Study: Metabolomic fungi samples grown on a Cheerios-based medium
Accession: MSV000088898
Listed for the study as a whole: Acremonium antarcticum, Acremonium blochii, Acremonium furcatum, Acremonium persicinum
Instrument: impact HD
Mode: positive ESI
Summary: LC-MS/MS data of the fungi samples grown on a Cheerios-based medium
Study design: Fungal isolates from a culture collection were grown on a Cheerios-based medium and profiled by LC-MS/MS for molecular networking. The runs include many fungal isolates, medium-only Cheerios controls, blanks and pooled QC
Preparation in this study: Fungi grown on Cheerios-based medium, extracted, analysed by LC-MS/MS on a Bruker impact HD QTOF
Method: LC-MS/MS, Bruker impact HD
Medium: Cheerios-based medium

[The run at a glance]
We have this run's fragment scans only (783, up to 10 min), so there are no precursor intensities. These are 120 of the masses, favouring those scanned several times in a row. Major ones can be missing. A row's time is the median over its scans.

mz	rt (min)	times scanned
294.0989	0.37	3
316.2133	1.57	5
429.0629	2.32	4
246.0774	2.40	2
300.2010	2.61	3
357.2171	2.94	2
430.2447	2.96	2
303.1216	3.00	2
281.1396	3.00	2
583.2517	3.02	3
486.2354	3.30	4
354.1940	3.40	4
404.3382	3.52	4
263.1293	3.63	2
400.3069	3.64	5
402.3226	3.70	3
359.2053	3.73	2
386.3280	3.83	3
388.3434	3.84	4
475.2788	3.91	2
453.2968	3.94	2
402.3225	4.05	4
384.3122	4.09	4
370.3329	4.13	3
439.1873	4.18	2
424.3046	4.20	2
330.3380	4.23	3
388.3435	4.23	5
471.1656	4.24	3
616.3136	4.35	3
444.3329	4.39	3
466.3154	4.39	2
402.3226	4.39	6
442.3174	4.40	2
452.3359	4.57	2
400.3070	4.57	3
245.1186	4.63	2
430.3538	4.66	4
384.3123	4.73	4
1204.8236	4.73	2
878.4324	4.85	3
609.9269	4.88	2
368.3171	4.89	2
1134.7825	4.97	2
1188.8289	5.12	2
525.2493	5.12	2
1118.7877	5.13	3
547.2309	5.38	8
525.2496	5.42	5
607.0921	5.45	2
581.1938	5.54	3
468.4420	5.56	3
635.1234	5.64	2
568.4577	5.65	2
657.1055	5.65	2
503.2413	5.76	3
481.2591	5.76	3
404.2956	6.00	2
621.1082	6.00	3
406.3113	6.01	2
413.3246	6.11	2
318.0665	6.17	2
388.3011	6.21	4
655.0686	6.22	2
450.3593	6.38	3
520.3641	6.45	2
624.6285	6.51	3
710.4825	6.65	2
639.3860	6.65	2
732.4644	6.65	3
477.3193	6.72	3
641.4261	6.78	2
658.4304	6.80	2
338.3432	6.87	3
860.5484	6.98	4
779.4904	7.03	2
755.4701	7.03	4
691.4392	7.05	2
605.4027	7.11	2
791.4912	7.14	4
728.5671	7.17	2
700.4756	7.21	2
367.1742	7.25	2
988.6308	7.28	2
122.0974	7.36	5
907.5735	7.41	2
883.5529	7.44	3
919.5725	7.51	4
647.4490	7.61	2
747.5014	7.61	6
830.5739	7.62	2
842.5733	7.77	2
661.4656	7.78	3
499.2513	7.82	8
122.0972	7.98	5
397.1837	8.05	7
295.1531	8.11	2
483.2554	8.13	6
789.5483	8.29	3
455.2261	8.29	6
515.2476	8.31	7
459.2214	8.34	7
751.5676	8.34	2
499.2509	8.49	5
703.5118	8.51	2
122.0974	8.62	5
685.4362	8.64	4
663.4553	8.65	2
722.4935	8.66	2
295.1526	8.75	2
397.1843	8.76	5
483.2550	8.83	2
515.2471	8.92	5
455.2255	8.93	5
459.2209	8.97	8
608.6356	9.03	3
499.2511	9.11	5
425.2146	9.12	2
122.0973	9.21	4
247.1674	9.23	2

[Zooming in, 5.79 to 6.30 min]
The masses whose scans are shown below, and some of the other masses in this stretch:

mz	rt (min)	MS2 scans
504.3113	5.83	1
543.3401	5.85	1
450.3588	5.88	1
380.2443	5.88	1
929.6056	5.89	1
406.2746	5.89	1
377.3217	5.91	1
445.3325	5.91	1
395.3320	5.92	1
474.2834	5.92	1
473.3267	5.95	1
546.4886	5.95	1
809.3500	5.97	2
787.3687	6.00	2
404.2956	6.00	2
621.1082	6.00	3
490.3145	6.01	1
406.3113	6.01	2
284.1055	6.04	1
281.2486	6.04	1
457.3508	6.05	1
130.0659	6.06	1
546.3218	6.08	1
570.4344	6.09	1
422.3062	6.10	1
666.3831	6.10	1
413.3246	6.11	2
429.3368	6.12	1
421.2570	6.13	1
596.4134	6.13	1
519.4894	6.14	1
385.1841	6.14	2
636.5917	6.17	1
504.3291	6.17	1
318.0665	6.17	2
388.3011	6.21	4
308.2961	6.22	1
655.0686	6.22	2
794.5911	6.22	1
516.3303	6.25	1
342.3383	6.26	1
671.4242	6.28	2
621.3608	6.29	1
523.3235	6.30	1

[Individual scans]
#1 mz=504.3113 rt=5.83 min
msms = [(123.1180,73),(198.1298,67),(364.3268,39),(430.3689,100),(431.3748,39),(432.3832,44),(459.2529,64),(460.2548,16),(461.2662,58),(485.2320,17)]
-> Best ion formula, uncertain: C25H47NO7P+. The call may need more than this one scan.

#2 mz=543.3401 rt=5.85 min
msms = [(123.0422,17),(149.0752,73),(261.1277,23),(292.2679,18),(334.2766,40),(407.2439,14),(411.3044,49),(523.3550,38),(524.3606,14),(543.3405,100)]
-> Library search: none. Formula: undetermined.

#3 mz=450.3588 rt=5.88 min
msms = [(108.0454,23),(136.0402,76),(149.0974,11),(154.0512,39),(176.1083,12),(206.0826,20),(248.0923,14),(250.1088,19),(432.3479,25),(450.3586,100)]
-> Best ion formula, uncertain: C27H48NO4+.
Peak assignments:
  m/z 450.3586 precursor
  m/z 206.0826 C11H12NO3+
  m/z 176.1083 C11H14NO+
  m/z 154.0512 C7H8NO3+
  m/z 149.0974 C10H13O+
  m/z 136.0402 C7H6NO2+
  m/z 108.0454 C6H6NO+

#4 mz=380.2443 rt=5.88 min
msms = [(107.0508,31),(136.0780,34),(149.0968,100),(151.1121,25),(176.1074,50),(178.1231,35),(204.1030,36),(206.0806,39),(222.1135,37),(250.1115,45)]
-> Best ion formula, uncertain: C21H34NO5+. This scan alone may not settle the call.

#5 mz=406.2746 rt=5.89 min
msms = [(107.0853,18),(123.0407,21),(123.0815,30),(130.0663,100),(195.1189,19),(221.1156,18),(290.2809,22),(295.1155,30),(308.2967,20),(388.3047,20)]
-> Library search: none. Formula: undetermined. Mass differences fit H3PO4 to 308.2967. Small ions: 130.0663 C9H8N+, 123.0815 C8H11O+.

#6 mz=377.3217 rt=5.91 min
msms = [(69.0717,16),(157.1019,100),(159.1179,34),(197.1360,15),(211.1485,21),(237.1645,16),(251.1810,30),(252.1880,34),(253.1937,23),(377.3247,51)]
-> Best ion formula, uncertain: C28H41+.
Peak assignments:
  m/z 377.3247 precursor
  m/z 252.1880 C19H24+•
  m/z 251.1810 C19H23+
  m/z 237.1645 C18H21+
  m/z 159.1179 C12H15+
  m/z 157.1019 C12H13+

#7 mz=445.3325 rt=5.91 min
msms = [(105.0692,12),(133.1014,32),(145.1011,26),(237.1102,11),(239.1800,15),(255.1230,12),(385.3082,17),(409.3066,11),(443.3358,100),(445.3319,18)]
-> Best ion formula, uncertain: C28H45O4+. This scan alone may not settle the call.

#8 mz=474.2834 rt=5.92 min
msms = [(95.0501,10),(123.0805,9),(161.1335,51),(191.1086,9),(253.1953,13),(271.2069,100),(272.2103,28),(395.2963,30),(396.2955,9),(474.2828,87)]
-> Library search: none. Formula: undetermined. Small ions: 161.1335 C12H17+, 95.0501 C6H7O+.

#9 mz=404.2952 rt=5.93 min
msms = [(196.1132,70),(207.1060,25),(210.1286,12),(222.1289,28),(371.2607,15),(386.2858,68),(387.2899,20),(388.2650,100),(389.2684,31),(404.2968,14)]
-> C28H38NO+; most likely C28H37NO as [M+H]+. No structure assigned. This scan alone may not settle the call.
Possible structures for C28H37NO [M+H]+ (probability):
  CC(C)(O)C1CC=C2C(CCC3(C)C2CCC2Cc4c([nH]c5ccccc45)C23C)C1 7%
  CC(C)=CC1CC2(C)C(CCC3(C)C2CCC2Cc4c([nH]c5ccccc45)C23C)O1 3%
  other 90%
Peak assignments:
  m/z 404.2968 precursor
  m/z 388.2650 C27H34NO+ (loss of CH4)
  m/z 386.2858 C28H36N+ (loss of H2O)
  m/z 222.1289 C16H16N+
  m/z 210.1286 C15H16N+
  m/z 207.1060 C15H13N+•
  m/z 196.1132 C14H14N+

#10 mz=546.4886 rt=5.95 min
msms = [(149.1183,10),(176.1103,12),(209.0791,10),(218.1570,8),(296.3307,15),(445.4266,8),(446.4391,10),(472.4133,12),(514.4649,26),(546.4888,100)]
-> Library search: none. Formula: undetermined. Mass differences fit CH4O to 514.4649. Small ions: 149.1183 C7H17O3+.

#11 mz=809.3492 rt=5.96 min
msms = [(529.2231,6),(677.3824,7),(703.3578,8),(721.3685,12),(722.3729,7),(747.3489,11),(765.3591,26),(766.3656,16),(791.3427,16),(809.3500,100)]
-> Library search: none. Formula: undetermined. Mass differences fit H2O to 791.3427, CO2 to 765.3591.

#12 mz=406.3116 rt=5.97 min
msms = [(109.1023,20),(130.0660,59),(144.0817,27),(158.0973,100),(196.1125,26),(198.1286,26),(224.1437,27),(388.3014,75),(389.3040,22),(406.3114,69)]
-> Best ion formula, uncertain: C28H40NO+.
Possible structures for C28H39NO [M+H]+ (probability):
  CC(=CCCC(C)=CCc1c[nH]c2ccccc12)CCC=C(C)CCC1OC1(C)C 21%
  Nominine, C=C1CCC2(C)C(C)CCC(O)C2(CCC=C(C)C)C1Cc1c[nH]c2ccccc12 16%
  CC(C)=CCCC1(C)OC1CCC(C)=CCCC(C)=CCc1c[nH]c2ccccc12 6%
  other 57%
Peak assignments:
  m/z 406.3114 precursor
  m/z 388.3014 C28H38N+ (loss of H2O)
  m/z 198.1286 C14H16N+
  m/z 158.0973 C11H12N+
  m/z 144.0817 C10H10N+
  m/z 130.0660 C9H8N+
  m/z 109.1023 C8H13+

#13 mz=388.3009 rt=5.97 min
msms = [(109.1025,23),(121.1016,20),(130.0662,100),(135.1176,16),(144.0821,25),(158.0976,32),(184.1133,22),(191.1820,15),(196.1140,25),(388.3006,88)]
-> The ion is C28H38N+.
Peak assignments:
  m/z 388.3006 precursor
  m/z 196.1140 C14H14N+
  m/z 184.1133 C13H14N+
  m/z 158.0976 C11H12N+
  m/z 144.0821 C10H10N+
  m/z 135.1176 C10H15+
  m/z 130.0662 C9H8N+
  m/z 121.1016 C9H13+
  m/z 109.1025 C8H13+

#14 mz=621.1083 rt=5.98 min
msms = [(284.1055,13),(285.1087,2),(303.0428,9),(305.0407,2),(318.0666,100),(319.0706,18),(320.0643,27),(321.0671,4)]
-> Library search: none. Candidate ion formulas, none certain: C23H29N2O14S2+ 0.14.

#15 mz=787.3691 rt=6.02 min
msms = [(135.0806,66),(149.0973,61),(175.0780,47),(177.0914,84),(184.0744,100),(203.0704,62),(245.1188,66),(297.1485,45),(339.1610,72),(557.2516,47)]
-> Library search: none. Formula: undetermined. Small ions: 149.0973 C10H13O+.

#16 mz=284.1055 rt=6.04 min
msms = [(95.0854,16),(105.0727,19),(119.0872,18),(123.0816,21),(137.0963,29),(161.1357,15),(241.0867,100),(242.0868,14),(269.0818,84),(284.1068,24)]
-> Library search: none. Formula: undetermined. Small ions: 123.0816 C8H11O+, 119.0872 C9H11+, 95.0854 C7H11+.

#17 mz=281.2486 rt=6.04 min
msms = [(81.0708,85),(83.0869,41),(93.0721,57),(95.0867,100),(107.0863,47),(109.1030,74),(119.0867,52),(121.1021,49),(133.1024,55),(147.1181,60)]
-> The ion is C18H33O2+. Likely class: Fatty Acyls.
Peak assignments:
  m/z 147.1181 C11H15+
  m/z 133.1024 C10H13+
  m/z 121.1021 C9H13+
  m/z 119.0867 C9H11+
  m/z 107.0863 C8H11+
  m/z 95.0867 C7H11+
  m/z 83.0869 C6H11+
  m/z 81.0708 C6H9+

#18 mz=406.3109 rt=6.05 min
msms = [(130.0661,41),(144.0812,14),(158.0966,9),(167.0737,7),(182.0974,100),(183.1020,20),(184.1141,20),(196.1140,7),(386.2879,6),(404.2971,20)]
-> Best ion formula, uncertain: C28H40NO+. This scan alone may not settle the call.
Possible structures for C28H39NO [M+H]+ (probability):
  CC(=CCCC(C)=CCc1c[nH]c2ccccc12)CCC=C(C)CCC1OC1(C)C 15%
  Nominine, C=C1CCC2(C)C(C)CCC(O)C2(CCC=C(C)C)C1Cc1c[nH]c2ccccc12 11%
  CC(C)=CCCC1(C)OC1CCC(C)=CCCC(C)=CCc1c[nH]c2ccccc12 4%
  other 70%
Peak assignments:
  m/z 196.1140 C14H14N+
  m/z 184.1141 C13H14N+
  m/z 182.0974 C13H12N+
  m/z 144.0812 C10H10N+
  m/z 130.0661 C9H8N+

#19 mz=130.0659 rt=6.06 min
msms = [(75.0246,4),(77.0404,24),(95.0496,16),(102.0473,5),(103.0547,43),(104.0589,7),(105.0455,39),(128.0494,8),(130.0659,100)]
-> Best ion formula, uncertain: C9H8N+. May be an in-source fragment.

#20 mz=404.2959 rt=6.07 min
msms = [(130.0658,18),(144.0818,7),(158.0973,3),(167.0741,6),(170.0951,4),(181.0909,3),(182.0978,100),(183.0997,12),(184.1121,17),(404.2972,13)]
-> C28H38NO+; most likely C28H37NO as [M+H]+. No structure assigned.
Possible structures for C28H37NO [M+H]+ (probability):
  CC(C)(O)C1CC=C2C(CCC3(C)C2CCC2Cc4c([nH]c5ccccc45)C23C)C1 9%
  CC(C)=CC1CC2(C)C(CCC3(C)C2CCC2Cc4c([nH]c5ccccc45)C23C)O1 4%
  other 87%
Peak assignments:
  m/z 404.2972 precursor
  m/z 182.0978 C13H12N+
  m/z 144.0818 C10H10N+
  m/z 130.0658 C9H8N+

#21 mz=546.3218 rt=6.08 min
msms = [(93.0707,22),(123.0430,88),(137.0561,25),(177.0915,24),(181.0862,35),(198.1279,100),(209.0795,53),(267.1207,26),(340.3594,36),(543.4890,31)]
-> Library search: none. Formula: undetermined. Small ions: 93.0707 C7H9+.

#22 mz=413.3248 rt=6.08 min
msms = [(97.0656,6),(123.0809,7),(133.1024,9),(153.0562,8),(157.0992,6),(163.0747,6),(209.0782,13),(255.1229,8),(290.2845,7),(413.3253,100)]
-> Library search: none. Formula: undetermined. Small ions: 153.0562 C8H9O3+, 133.1024 C10H13+, 97.0656 C6H9O+.

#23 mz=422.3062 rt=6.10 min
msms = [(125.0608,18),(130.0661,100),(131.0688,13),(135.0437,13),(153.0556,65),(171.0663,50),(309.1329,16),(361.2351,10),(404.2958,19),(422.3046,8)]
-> Best ion formula, uncertain: C28H40NO2+.

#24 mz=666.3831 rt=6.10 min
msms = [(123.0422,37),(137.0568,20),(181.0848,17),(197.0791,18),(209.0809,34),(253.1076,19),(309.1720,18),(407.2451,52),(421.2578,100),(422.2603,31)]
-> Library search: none. Formula: undetermined.

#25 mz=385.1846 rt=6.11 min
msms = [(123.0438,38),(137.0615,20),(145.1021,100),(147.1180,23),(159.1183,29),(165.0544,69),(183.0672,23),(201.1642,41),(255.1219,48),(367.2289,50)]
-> C19H29O8+; most likely C19H28O8 as [M+H]+. No structure assigned.

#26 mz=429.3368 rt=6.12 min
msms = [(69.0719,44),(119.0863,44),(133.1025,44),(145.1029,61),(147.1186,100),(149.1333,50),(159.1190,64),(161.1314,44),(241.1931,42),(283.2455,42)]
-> C28H45O3+; most likely C28H44O3 as [M+H]+. No structure assigned. Likely class: Steroids and steroid derivatives.
Peak assignments:
  m/z 283.2455 C21H31+
  m/z 159.1190 C12H15+
  m/z 149.1333 C11H17+
  m/z 147.1186 C11H15+
  m/z 145.1029 C11H13+
  m/z 133.1025 C10H13+
  m/z 119.0863 C9H11+

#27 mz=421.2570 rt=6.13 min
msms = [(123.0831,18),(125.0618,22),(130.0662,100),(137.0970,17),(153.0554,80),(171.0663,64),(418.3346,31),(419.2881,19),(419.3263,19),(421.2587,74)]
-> Best ion formula, uncertain: C22H38NaO6+. This scan alone may not settle the call.

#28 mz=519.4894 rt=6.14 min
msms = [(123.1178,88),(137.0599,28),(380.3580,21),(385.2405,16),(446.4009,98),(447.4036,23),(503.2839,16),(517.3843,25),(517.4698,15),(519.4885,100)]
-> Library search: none. Candidate ion formulas, none certain: C33H63N2O2+ 0.09. Small ions: 123.1178 C9H15+.

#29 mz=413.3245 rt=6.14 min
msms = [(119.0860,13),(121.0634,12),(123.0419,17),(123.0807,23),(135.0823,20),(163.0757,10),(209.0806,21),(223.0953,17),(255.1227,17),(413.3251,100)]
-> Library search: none. Formula: undetermined. Small ions: 135.0823 C9H11O+, 119.0860 C9H11+.

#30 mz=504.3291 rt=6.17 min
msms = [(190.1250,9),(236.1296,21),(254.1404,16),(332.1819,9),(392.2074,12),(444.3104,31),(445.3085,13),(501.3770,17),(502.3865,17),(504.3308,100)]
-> Best ion formula, uncertain: C27H47NNaO6+.
Peak assignments:
  m/z 504.3308 precursor
  m/z 444.3104 C25H43NNaO4+ (loss of C2H4O2)
  m/z 392.2074 C19H31NNaO6+
  m/z 254.1404 C13H20NO4+
  m/z 236.1296 C13H18NO3+
  m/z 190.1250 C12H16NO+

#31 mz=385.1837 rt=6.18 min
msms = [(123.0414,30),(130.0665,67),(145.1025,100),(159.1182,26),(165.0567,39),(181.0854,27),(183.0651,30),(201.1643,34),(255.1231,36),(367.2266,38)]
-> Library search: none. Formula: undetermined. Small ions: 159.1182 C12H15+, 145.1025 C11H13+, 130.0665 C9H8N+.

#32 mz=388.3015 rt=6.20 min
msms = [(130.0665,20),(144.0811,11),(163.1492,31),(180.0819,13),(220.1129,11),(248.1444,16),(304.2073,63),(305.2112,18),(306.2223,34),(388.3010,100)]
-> C28H38N+; most likely C28H37N as [M+H]+. No structure assigned.
Peak assignments:
  m/z 388.3010 precursor
  m/z 304.2073 C22H26N+ (loss of C6H12)
  m/z 248.1444 C18H18N+
  m/z 220.1129 C16H14N+
  m/z 180.0819 C13H10N+
  m/z 163.1492 C12H19+
  m/z 144.0811 C10H10N+
  m/z 130.0665 C9H8N+

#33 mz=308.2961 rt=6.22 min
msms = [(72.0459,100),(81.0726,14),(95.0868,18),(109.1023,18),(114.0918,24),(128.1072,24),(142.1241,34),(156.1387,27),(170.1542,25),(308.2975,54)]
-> Tentatively the lipid FA 18:2 amide of dimethylamine (C20H37NO, [M+H]+).
Peak assignments:
  m/z 308.2975 precursor
  m/z 156.1387 C9H18NO+
  m/z 142.1241 C8H16NO+
  m/z 128.1072 C7H14NO+
  m/z 114.0918 C6H12NO+
  m/z 109.1023 C8H13+
  m/z 95.0868 C7H11+
  m/z 72.0459 C3H6NO+

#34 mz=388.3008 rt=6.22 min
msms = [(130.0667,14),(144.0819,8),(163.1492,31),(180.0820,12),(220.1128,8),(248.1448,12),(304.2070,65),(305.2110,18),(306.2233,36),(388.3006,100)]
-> C28H38N+; most likely C28H37N as [M+H]+. No structure assigned.
Peak assignments:
  m/z 388.3006 precursor
  m/z 306.2233 C22H28N+ (loss of C6H10)
  m/z 304.2070 C22H26N+ (loss of C6H12)
  m/z 248.1448 C18H18N+
  m/z 220.1128 C16H14N+
  m/z 180.0820 C13H10N+
  m/z 163.1492 C12H19+
  m/z 144.0819 C10H10N+
  m/z 130.0667 C9H8N+

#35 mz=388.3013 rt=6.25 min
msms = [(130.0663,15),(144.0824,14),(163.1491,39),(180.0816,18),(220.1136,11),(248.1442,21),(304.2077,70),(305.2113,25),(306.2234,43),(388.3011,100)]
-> C28H38N+; most likely C28H37N as [M+H]+. No structure assigned.
Peak assignments:
  m/z 388.3011 precursor
  m/z 306.2234 C22H28N+ (loss of C6H10)
  m/z 304.2077 C22H26N+ (loss of C6H12)
  m/z 248.1442 C18H18N+
  m/z 220.1136 C16H14N+
  m/z 180.0816 C13H10N+
  m/z 163.1491 C12H19+
  m/z 144.0824 C10H10N+
  m/z 130.0663 C9H8N+

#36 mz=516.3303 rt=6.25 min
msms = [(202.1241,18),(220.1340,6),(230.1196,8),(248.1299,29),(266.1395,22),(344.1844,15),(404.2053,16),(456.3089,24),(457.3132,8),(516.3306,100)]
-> C28H47NNaO6+; most likely C28H47NO6 as [M+Na]+. No structure assigned.
Peak assignments:
  m/z 516.3306 precursor
  m/z 404.2053 C20H31NNaO6+
  m/z 344.1844 C18H27NNaO4+
  m/z 248.1299 C14H18NO3+
  m/z 230.1196 C14H16NO2+
  m/z 220.1340 C13H18NO2+
  m/z 202.1241 C13H16NO+

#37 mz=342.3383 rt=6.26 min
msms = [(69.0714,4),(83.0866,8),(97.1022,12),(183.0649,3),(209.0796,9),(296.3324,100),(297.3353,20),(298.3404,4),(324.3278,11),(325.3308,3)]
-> C21H44NO2+; most likely C21H43NO2 as [M+H]+. No structure assigned. Likely class: Carboxylic acids and derivatives.
Possible structures for C21H43NO2 [M+H]+ (probability):
  2-aminohenicosanoic acid, CCCCCCCCCCCCCCCCCCCC(N)C(=O)O 21%
  other 79%
Peak assignments:
  m/z 324.3278 C21H42NO+ (loss of H2O)
  m/z 296.3324 C20H42N+ (loss of CH2O2)
  m/z 97.1022 C7H13+
  m/z 83.0866 C6H11+

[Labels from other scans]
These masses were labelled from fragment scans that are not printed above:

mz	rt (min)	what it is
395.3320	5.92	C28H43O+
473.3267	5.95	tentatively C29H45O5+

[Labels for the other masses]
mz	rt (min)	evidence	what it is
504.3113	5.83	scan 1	tentatively C25H47NO7P+
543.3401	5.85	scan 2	unknown
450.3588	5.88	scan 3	tentatively C27H48NO4+
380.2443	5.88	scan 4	tentatively C21H34NO5+
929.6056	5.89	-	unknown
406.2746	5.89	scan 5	unknown
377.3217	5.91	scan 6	tentatively C28H41+
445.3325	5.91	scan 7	tentatively C28H45O4+
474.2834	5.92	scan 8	unknown
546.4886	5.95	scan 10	unknown
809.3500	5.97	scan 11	unknown
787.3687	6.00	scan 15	unknown
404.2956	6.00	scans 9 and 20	probably C28H37NO [M+H]+
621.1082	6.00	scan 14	unknown
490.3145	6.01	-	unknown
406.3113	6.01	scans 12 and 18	tentatively C28H40NO+
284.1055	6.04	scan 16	unknown
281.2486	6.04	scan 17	C18H33O2+
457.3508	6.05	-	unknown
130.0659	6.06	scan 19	tentatively C9H8N+
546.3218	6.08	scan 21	unknown
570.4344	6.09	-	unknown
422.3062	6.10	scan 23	tentatively C28H40NO2+
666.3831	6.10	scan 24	unknown
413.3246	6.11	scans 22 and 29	unknown
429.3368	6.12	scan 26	probably C28H44O3 [M+H]+
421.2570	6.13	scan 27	tentatively C22H38NaO6+
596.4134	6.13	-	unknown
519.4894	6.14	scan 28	unknown
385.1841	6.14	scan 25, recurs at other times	probably C19H28O8 [M+H]+ (perhaps background, or a peak's tail)
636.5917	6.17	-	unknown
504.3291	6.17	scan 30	tentatively C27H47NNaO6+
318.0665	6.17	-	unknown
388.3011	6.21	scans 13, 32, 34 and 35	probably C28H37N [M+H]+
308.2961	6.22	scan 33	tentatively FA 18:2 amide of dimethylamine, C20H37NO [M+H]+
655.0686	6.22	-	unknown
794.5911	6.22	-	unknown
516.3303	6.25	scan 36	probably C28H47NO6 [M+Na]+
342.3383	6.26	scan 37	probably C21H43NO2 [M+H]+
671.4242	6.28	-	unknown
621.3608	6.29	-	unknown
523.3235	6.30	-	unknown